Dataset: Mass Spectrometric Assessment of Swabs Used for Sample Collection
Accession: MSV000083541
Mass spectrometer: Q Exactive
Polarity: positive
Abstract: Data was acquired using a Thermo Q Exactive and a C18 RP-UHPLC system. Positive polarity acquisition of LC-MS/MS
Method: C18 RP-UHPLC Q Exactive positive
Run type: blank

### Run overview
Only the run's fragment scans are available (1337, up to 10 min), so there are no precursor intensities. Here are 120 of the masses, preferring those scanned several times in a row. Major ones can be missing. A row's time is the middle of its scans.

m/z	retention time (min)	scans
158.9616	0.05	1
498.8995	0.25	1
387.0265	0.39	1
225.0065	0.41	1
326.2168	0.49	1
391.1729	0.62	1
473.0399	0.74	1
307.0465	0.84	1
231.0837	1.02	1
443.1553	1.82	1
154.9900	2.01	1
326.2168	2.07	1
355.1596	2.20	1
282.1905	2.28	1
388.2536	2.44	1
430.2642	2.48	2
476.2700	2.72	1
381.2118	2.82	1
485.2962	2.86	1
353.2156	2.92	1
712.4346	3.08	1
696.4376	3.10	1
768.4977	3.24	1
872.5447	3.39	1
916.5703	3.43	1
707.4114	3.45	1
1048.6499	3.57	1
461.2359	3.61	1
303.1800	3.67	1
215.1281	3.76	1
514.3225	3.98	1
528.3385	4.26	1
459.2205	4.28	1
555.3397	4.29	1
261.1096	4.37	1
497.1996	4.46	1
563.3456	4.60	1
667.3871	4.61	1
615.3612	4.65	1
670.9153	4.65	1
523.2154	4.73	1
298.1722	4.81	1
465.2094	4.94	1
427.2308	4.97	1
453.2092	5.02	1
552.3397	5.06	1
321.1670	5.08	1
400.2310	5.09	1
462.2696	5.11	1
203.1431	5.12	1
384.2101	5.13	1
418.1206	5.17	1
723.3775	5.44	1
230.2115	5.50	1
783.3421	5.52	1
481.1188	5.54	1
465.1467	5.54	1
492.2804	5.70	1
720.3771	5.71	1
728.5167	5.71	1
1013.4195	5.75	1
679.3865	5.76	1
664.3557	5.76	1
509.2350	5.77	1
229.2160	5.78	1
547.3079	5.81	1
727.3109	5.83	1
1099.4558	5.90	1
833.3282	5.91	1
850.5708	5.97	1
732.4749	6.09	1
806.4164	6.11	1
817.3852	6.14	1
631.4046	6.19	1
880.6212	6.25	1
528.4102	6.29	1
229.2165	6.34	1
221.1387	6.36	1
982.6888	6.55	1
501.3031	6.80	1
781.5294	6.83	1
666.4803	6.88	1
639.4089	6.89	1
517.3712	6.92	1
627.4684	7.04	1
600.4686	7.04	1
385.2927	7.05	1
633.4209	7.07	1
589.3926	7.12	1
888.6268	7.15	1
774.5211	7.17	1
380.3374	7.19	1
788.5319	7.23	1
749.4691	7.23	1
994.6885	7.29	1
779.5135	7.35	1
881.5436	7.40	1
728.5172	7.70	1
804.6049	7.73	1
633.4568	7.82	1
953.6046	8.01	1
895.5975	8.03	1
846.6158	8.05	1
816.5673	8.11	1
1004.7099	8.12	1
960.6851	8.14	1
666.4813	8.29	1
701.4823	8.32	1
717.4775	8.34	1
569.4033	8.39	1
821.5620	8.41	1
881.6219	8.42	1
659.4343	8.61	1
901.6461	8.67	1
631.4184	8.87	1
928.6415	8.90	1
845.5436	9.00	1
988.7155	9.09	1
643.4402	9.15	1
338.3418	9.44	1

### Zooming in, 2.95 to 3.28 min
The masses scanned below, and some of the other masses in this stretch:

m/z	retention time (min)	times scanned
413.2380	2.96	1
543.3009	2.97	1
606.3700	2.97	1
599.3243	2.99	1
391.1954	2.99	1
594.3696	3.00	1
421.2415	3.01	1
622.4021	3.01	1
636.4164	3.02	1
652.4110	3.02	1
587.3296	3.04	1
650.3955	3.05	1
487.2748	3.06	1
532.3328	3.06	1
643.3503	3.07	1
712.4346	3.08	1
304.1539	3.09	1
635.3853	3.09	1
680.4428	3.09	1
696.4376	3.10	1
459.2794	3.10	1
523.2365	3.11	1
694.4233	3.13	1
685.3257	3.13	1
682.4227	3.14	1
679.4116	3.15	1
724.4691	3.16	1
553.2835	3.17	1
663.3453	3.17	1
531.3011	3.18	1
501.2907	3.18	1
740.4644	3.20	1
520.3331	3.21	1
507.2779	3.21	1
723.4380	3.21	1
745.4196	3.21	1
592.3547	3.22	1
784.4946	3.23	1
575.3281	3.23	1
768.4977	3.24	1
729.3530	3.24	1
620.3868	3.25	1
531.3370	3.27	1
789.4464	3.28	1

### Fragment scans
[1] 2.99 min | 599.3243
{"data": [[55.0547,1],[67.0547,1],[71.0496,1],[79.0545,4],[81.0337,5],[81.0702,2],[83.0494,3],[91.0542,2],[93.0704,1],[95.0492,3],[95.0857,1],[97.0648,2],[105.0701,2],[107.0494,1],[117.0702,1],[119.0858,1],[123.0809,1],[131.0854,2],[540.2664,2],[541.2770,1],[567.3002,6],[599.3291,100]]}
Mass differences fit CH4O to 567.3002. Ion C25H52NaO14+, likely [M+Na]+ of C25H52O14; structure open. Another ion of the same compound would help confirm this.

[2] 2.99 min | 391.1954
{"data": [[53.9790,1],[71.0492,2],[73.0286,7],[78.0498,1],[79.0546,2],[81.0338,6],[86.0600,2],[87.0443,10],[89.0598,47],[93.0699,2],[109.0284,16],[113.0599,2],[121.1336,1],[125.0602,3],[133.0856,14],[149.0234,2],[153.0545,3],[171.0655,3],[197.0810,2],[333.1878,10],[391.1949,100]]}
Fragments with one fitting formula: 109.0284 C6H5O2+, 89.0598 C4H9O2+, 87.0443 C4H7O2+, 81.0338 C5H5O+, 73.0286 C3H5O2+. Ranked ion formulas (unconfirmed): C18H31O9+, score 0.38. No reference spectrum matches.

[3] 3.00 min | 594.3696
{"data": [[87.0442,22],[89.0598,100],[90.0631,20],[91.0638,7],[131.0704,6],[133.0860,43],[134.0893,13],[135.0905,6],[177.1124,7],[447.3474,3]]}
Elutes with scan 1, and the two masses fit one molecule, C25H52O14, as [M+Na]+ there and [M+NH4]+ here. That would make the ion C25H56NO14+.

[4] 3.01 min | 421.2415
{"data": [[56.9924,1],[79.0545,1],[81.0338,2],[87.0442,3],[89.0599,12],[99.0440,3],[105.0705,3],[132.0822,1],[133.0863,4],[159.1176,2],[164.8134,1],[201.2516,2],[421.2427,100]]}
Tentatively 3,6,9,12,15,18,21,24-octaoxahexacosan-1-ol, CCOCCOCCOCCOCCOCCOCCOCCOCCO (C18H38O9, [M+Na]+). Another ion of the same compound would help confirm this.

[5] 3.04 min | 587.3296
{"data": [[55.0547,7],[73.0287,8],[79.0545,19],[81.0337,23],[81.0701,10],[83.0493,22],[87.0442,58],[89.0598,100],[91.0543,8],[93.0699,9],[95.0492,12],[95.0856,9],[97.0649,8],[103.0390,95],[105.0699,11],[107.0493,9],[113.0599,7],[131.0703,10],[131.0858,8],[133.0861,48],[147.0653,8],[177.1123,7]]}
Ion C26H51O14+, likely [M+H]+ of C26H50O14; structure open.
Ranked candidates: CC(C)(C)OC(=O)COCCOCCOCCOCCOCCOCCOCCOCCOCCOCC(=O)O as [M+H]+ 0.18 | O=C(CO)OCCOCCOCCOCCOCCOCCOCCOCCOCCOCCOCCOCCO as [M+H-H2O]+ 0.04 | something else 0.78

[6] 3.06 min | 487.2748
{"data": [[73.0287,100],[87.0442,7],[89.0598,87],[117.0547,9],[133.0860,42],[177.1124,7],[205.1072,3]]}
Best ion formula, uncertain: C21H43O12+.
Ranked candidates for C21H42O12 [M+H]+: O=COCCOCCOCCOCCOCCOCCOCCOCCOCCOCCO (in silico) 0.14 | something else 0.86

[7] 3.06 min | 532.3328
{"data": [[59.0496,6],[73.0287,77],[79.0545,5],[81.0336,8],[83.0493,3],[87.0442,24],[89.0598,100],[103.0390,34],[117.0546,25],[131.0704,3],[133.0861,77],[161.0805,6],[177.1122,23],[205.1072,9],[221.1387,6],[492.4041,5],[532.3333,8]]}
Best ion formula, uncertain: C23H50NO12+.
Ranked candidates for C23H46O12 [M+NH4]+: CCOC(=O)CCOCCOCCOCCOCCOCCOCCOCCOCCOCCO 0.18 | OCCOCCOCCOCCOCCOCCOCCOCCOCCOCCOCC1CO1 0.17 | O=CCCOCCOCCOCCOCCOCCOCCOCCOCCOCCOCCO (in silico) 0.04 | something else 0.61

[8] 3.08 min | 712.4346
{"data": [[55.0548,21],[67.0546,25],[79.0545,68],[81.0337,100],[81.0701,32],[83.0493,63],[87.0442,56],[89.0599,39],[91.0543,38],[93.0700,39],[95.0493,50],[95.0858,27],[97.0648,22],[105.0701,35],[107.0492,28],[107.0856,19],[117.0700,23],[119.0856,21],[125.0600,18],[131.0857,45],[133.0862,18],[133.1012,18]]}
Fragments with one fitting formula: 95.0493 C6H7O+, 87.0442 C4H7O2+, 83.0493 C5H7O+, 81.0337 C5H5O+, 79.0545 C6H7+. No confident formula. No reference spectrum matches.

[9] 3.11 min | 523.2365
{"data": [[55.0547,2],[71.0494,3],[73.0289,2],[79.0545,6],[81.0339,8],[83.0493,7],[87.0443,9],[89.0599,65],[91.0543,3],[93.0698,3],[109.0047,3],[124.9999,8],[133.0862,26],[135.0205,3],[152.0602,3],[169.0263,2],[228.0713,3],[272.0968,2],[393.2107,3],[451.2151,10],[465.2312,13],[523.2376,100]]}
Best ion formula, uncertain: C21H40NaO13+. Another ion of the same compound would help confirm this.

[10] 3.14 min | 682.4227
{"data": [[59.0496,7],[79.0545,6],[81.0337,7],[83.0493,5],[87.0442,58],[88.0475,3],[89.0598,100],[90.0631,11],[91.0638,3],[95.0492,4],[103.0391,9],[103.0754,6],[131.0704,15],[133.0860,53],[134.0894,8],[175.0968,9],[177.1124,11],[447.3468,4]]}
Ion C29H64NO16+, likely [M+NH4]+ of C29H60O16; structure open.

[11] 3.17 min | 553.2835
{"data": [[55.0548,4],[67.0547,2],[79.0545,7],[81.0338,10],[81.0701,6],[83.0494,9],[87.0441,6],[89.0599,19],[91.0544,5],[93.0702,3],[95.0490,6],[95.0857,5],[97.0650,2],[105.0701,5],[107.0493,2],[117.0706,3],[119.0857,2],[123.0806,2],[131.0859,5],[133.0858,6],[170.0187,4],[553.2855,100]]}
Ion C23H46NaO13+, likely [M+Na]+ of C23H46O13; structure open. Another ion of the same compound would help confirm this.

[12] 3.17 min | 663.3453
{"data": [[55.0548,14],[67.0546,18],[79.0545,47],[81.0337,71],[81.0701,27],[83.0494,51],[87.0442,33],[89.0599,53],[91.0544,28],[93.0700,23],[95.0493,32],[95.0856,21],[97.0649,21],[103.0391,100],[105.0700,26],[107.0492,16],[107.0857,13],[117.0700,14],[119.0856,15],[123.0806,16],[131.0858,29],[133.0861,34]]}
Fragments with one fitting formula: 103.0391 C4H7O3+, 89.0599 C4H9O2+, 83.0494 C5H7O+, 81.0337 C5H5O+, 79.0545 C6H7+. Ranked ion formulas (unconfirmed): C28H55O17+, score 0.09. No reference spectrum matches.

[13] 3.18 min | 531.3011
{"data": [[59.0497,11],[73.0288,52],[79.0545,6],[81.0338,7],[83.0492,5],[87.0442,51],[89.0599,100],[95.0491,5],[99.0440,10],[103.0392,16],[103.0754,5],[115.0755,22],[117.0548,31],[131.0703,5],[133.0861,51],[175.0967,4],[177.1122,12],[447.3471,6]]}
Elutes with scan 11, and together they fit one molecule, C23H46O13, as [M+Na]+ there and [M+H]+ here. The ion is then C23H47O13+.
Ranked candidates for C23H46O13 [M+H]+: COC(=O)COCCOCCOCCOCCOCCOCCOCCOCCOCCOCCO 0.30 | O=C(O)CCOCCOCCOCCOCCOCCOCCOCCOCCOCCOCCO 0.27 | something else 0.43

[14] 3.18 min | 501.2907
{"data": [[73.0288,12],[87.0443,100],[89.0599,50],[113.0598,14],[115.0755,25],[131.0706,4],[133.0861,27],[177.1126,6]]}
The ion is C22H45O12+.

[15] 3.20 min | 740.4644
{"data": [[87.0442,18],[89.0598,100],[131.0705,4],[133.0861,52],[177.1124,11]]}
Likely HO-PEG16-OH, OCCOCCOCCOCCOCCOCCOCCOCCOCCOCCOCCOCCOCCOCCOCCOCCO (C32H66O17, [M+NH4]+). Class: Organooxygen compounds.
Ranked candidates for C32H66O17 [M+NH4]+: HO-PEG16-OH, OCCOCCOCCOCCOCCOCCOCCOCCOCCOCCOCCOCCOCCOCCOCCOCCO 0.84 | something else 0.16

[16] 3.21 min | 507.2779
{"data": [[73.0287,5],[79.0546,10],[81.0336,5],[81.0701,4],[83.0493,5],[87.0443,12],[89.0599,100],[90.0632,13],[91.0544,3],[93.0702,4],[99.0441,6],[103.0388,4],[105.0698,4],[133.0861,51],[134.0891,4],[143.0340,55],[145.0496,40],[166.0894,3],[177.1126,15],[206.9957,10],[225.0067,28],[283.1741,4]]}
Fragments with one fitting formula: 99.0441 C5H7O2+, 89.0599 C4H9O2+, 87.0443 C4H7O2+, 79.0546 C6H7+, 73.0287 C3H5O2+. Ranked ion formulas (unconfirmed): C28H43O6S+, score 0.26. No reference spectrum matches.

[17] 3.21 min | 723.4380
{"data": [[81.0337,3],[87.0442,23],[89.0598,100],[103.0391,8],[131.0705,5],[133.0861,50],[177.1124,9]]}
Elutes with scan 15, and together they fit one molecule, C32H66O17, as [M+NH4]+ there and [M+H]+ here. Peaks explained: 131.0705 C6H11O3+, 103.0391 C4H7O3+, 89.0598 C4H9O2+, 87.0442 C4H7O2+. HO-PEG16-OH, OCCOCCOCCOCCOCCOCCOCCOCCOCCOCCOCCOCCOCCOCCOCCOCCO or a close isomer (C32H66O17, [M+H]+). Class: Organooxygen compounds.
Ranked candidates for C32H66O17 [M+H]+: HO-PEG16-OH, OCCOCCOCCOCCOCCOCCOCCOCCOCCOCCOCCOCCOCCOCCOCCOCCO 0.47 | something else 0.53

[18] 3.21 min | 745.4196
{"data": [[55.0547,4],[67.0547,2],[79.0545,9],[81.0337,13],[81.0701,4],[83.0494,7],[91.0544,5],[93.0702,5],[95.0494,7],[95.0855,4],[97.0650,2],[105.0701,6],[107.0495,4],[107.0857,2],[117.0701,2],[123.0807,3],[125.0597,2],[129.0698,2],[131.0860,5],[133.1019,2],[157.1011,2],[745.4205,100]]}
Elutes with scan 15, and together they fit one molecule, C32H66O17, as [M+NH4]+ there and [M+Na]+ here. Likely HO-PEG16-OH, OCCOCCOCCOCCOCCOCCOCCOCCOCCOCCOCCOCCOCCOCCOCCOCCO (C32H66O17, [M+Na]+). Class: Organooxygen compounds. Another ion of the same compound would help confirm this.

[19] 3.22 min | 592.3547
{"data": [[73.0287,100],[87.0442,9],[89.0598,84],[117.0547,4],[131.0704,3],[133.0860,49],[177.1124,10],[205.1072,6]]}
Ion C25H54NO14+, likely [M+NH4]+ of C25H50O14; structure open. Class: Carboxylic acids and derivatives.
Ranked candidates for C25H50O14 [M+NH4]+: O=COCCOCCOCCOCCOCCOCCOCCOCCOCCOCCOCCOCCO (in silico) 0.19 | COC(=O)COCCOCCOCCOCCOCCOCCOCCOCCOCCOCCOCCO 0.05 | O=C(O)CCOCCOCCOCCOCCOCCOCCOCCOCCOCCOCCOCCO 0.04 | something else 0.72

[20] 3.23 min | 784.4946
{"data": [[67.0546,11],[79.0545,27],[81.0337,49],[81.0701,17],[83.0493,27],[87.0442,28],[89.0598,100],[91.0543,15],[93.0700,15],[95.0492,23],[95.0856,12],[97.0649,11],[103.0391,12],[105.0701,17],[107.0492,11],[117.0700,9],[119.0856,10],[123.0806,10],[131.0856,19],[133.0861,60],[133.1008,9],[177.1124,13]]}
Fragments with one fitting formula: 89.0598 C4H9O2+, 87.0442 C4H7O2+, 83.0493 C5H7O+, 81.0337 C5H5O+, 79.0545 C6H7+. No confident formula. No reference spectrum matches.

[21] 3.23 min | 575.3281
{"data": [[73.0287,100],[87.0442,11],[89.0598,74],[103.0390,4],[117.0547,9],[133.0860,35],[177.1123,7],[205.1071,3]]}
Elutes with scan 19, and together they fit one molecule, C25H50O14, as [M+NH4]+ there and [M+H]+ here. That would make the ion C25H51O14+.

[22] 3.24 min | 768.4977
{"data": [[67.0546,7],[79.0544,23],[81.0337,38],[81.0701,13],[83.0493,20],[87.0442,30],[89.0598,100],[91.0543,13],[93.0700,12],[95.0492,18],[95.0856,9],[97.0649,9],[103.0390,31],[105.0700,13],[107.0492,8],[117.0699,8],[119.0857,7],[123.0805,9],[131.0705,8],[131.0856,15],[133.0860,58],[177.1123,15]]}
Best ion formula, uncertain: C34H74NO17+. A better scan would help confirm this.

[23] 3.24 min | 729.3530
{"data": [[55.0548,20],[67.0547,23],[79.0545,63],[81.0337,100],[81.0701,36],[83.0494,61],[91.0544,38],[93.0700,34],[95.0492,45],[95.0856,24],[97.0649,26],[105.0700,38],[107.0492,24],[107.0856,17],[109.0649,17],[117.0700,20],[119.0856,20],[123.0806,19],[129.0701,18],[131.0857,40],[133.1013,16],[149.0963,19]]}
Fragments with one fitting formula: 131.0857 C10H11+, 95.0492 C6H7O+, 83.0494 C5H7O+, 81.0337 C5H5O+, 79.0545 C6H7+. Ranked ion formulas (unconfirmed): C32H57O18+, score 0.87. Top candidate: [M+H]+ of C32H56O18. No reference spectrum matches.

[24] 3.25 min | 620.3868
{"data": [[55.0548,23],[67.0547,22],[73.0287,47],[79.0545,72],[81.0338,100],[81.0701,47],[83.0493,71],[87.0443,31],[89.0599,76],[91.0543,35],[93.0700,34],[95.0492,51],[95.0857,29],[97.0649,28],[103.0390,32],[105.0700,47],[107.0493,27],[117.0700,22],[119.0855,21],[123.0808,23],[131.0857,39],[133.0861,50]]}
Best ion formula, uncertain: C27H58NO14+. A better scan would help confirm this.
Ranked candidates for C27H54O14 [M+NH4]+: CCOC(=O)CCOCCOCCOCCOCCOCCOCCOCCOCCOCCOCCOCCO 0.28 | something else 0.72

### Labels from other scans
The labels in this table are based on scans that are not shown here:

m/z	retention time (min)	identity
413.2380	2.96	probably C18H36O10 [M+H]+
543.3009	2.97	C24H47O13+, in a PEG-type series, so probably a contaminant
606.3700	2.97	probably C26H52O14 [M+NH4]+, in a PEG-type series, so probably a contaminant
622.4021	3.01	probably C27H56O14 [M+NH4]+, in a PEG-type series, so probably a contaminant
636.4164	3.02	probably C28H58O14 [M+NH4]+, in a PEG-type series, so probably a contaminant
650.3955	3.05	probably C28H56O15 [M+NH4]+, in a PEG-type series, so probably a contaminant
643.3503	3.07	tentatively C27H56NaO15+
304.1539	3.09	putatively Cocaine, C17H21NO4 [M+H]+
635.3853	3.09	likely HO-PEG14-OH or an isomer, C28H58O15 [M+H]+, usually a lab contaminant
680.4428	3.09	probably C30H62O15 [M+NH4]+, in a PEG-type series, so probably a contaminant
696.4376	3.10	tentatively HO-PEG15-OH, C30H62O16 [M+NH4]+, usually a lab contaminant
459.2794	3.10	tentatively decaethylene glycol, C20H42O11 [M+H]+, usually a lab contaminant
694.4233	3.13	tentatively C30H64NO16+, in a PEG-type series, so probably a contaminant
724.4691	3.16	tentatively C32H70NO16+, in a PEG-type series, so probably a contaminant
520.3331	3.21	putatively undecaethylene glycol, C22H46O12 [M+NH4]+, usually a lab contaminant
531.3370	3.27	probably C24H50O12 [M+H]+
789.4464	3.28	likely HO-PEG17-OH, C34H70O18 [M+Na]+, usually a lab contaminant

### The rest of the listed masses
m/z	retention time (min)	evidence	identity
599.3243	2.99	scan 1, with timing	probably [M+Na]+ of the molecule that gives 594.3696 (C25H52O14)
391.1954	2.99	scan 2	unassigned
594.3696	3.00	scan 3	probably C25H52O14 [M+NH4]+
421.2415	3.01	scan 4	tentatively 3,6,9,12,15,18,21,24-octaoxahexacosan-1-ol, C18H38O9 [M+Na]+, usually a lab contaminant
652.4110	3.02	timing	probably [M+NH4]+ of the molecule that gives 635.3853 (likely HO-PEG14-OH or an isomer), usually a lab contaminant
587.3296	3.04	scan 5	probably C26H50O14 [M+H]+
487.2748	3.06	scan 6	tentatively C21H43O12+, in a PEG-type series, so probably a contaminant
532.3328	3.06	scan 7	tentatively C23H50NO12+, in a PEG-type series, so probably a contaminant
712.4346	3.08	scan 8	unassigned
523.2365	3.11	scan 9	tentatively C21H40NaO13+
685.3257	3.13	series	probably an ethoxylated polymer, one of a series 44.026 Da apart in neutral mass
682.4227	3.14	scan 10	probably C29H60O16 [M+NH4]+
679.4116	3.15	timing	probably [M+H]+ of the molecule that gives 696.4376 (tentatively HO-PEG15-OH), usually a lab contaminant
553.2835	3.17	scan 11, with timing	probably [M+Na]+ of the molecule that gives 531.3011 (C23H46O13), in a PEG-type series, so probably a contaminant
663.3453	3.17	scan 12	unassigned
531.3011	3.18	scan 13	probably C23H46O13 [M+H]+, in a PEG-type series, so probably a contaminant
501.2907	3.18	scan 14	C22H45O12+
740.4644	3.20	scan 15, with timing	probably [M+NH4]+ of the molecule that gives 723.4380 (HO-PEG16-OH or an isomer), usually a lab contaminant
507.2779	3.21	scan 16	unassigned
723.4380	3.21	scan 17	HO-PEG16-OH or an isomer, C32H66O17 [M+H]+, usually a lab contaminant
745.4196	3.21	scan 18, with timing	probably [M+Na]+ of the molecule that gives 723.4380 (HO-PEG16-OH or an isomer), usually a lab contaminant
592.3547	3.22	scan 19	probably C25H50O14 [M+NH4]+
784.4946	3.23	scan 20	unassigned
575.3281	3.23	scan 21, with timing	probably [M+H]+ of the molecule that gives 592.3547 (C25H50O14)
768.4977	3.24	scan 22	tentatively C34H74NO17+, in a PEG-type series, so probably a contaminant
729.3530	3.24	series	probably an ethoxylated polymer, one of a series 44.026 Da apart in neutral mass
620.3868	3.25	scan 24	tentatively C27H58NO14+

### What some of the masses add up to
- At 3.00 min, 2 masses probably come from one molecule, C25H52O14: 594.3696 [M+NH4]+ and 599.3243 [M+Na]+.
- At 3.09 min, 2 masses probably come from one molecule, likely HO-PEG14-OH or an isomer (C28H58O15), usually a lab contaminant: 635.3853 [M+H]+ and 652.4110 [M+NH4]+.
- At 3.10 min, 2 masses probably come from one molecule, tentatively HO-PEG15-OH (C30H62O16), usually a lab contaminant: 696.4376 [M+NH4]+ and 679.4116 [M+H]+.
- At 3.18 min, 2 masses probably come from one molecule, C23H46O13, in a PEG-type series, so probably a contaminant: 531.3011 [M+H]+ and 553.2835 [M+Na]+.
- At 3.21 min, 3 masses probably come from one molecule, HO-PEG16-OH or an isomer (C32H66O17), usually a lab contaminant: 723.4380 [M+H]+, 745.4196 [M+Na]+ and 740.4644 [M+NH4]+.
- At 3.22 min, 2 masses probably come from one molecule, C25H50O14: 592.3547 [M+NH4]+ and 575.3281 [M+H]+.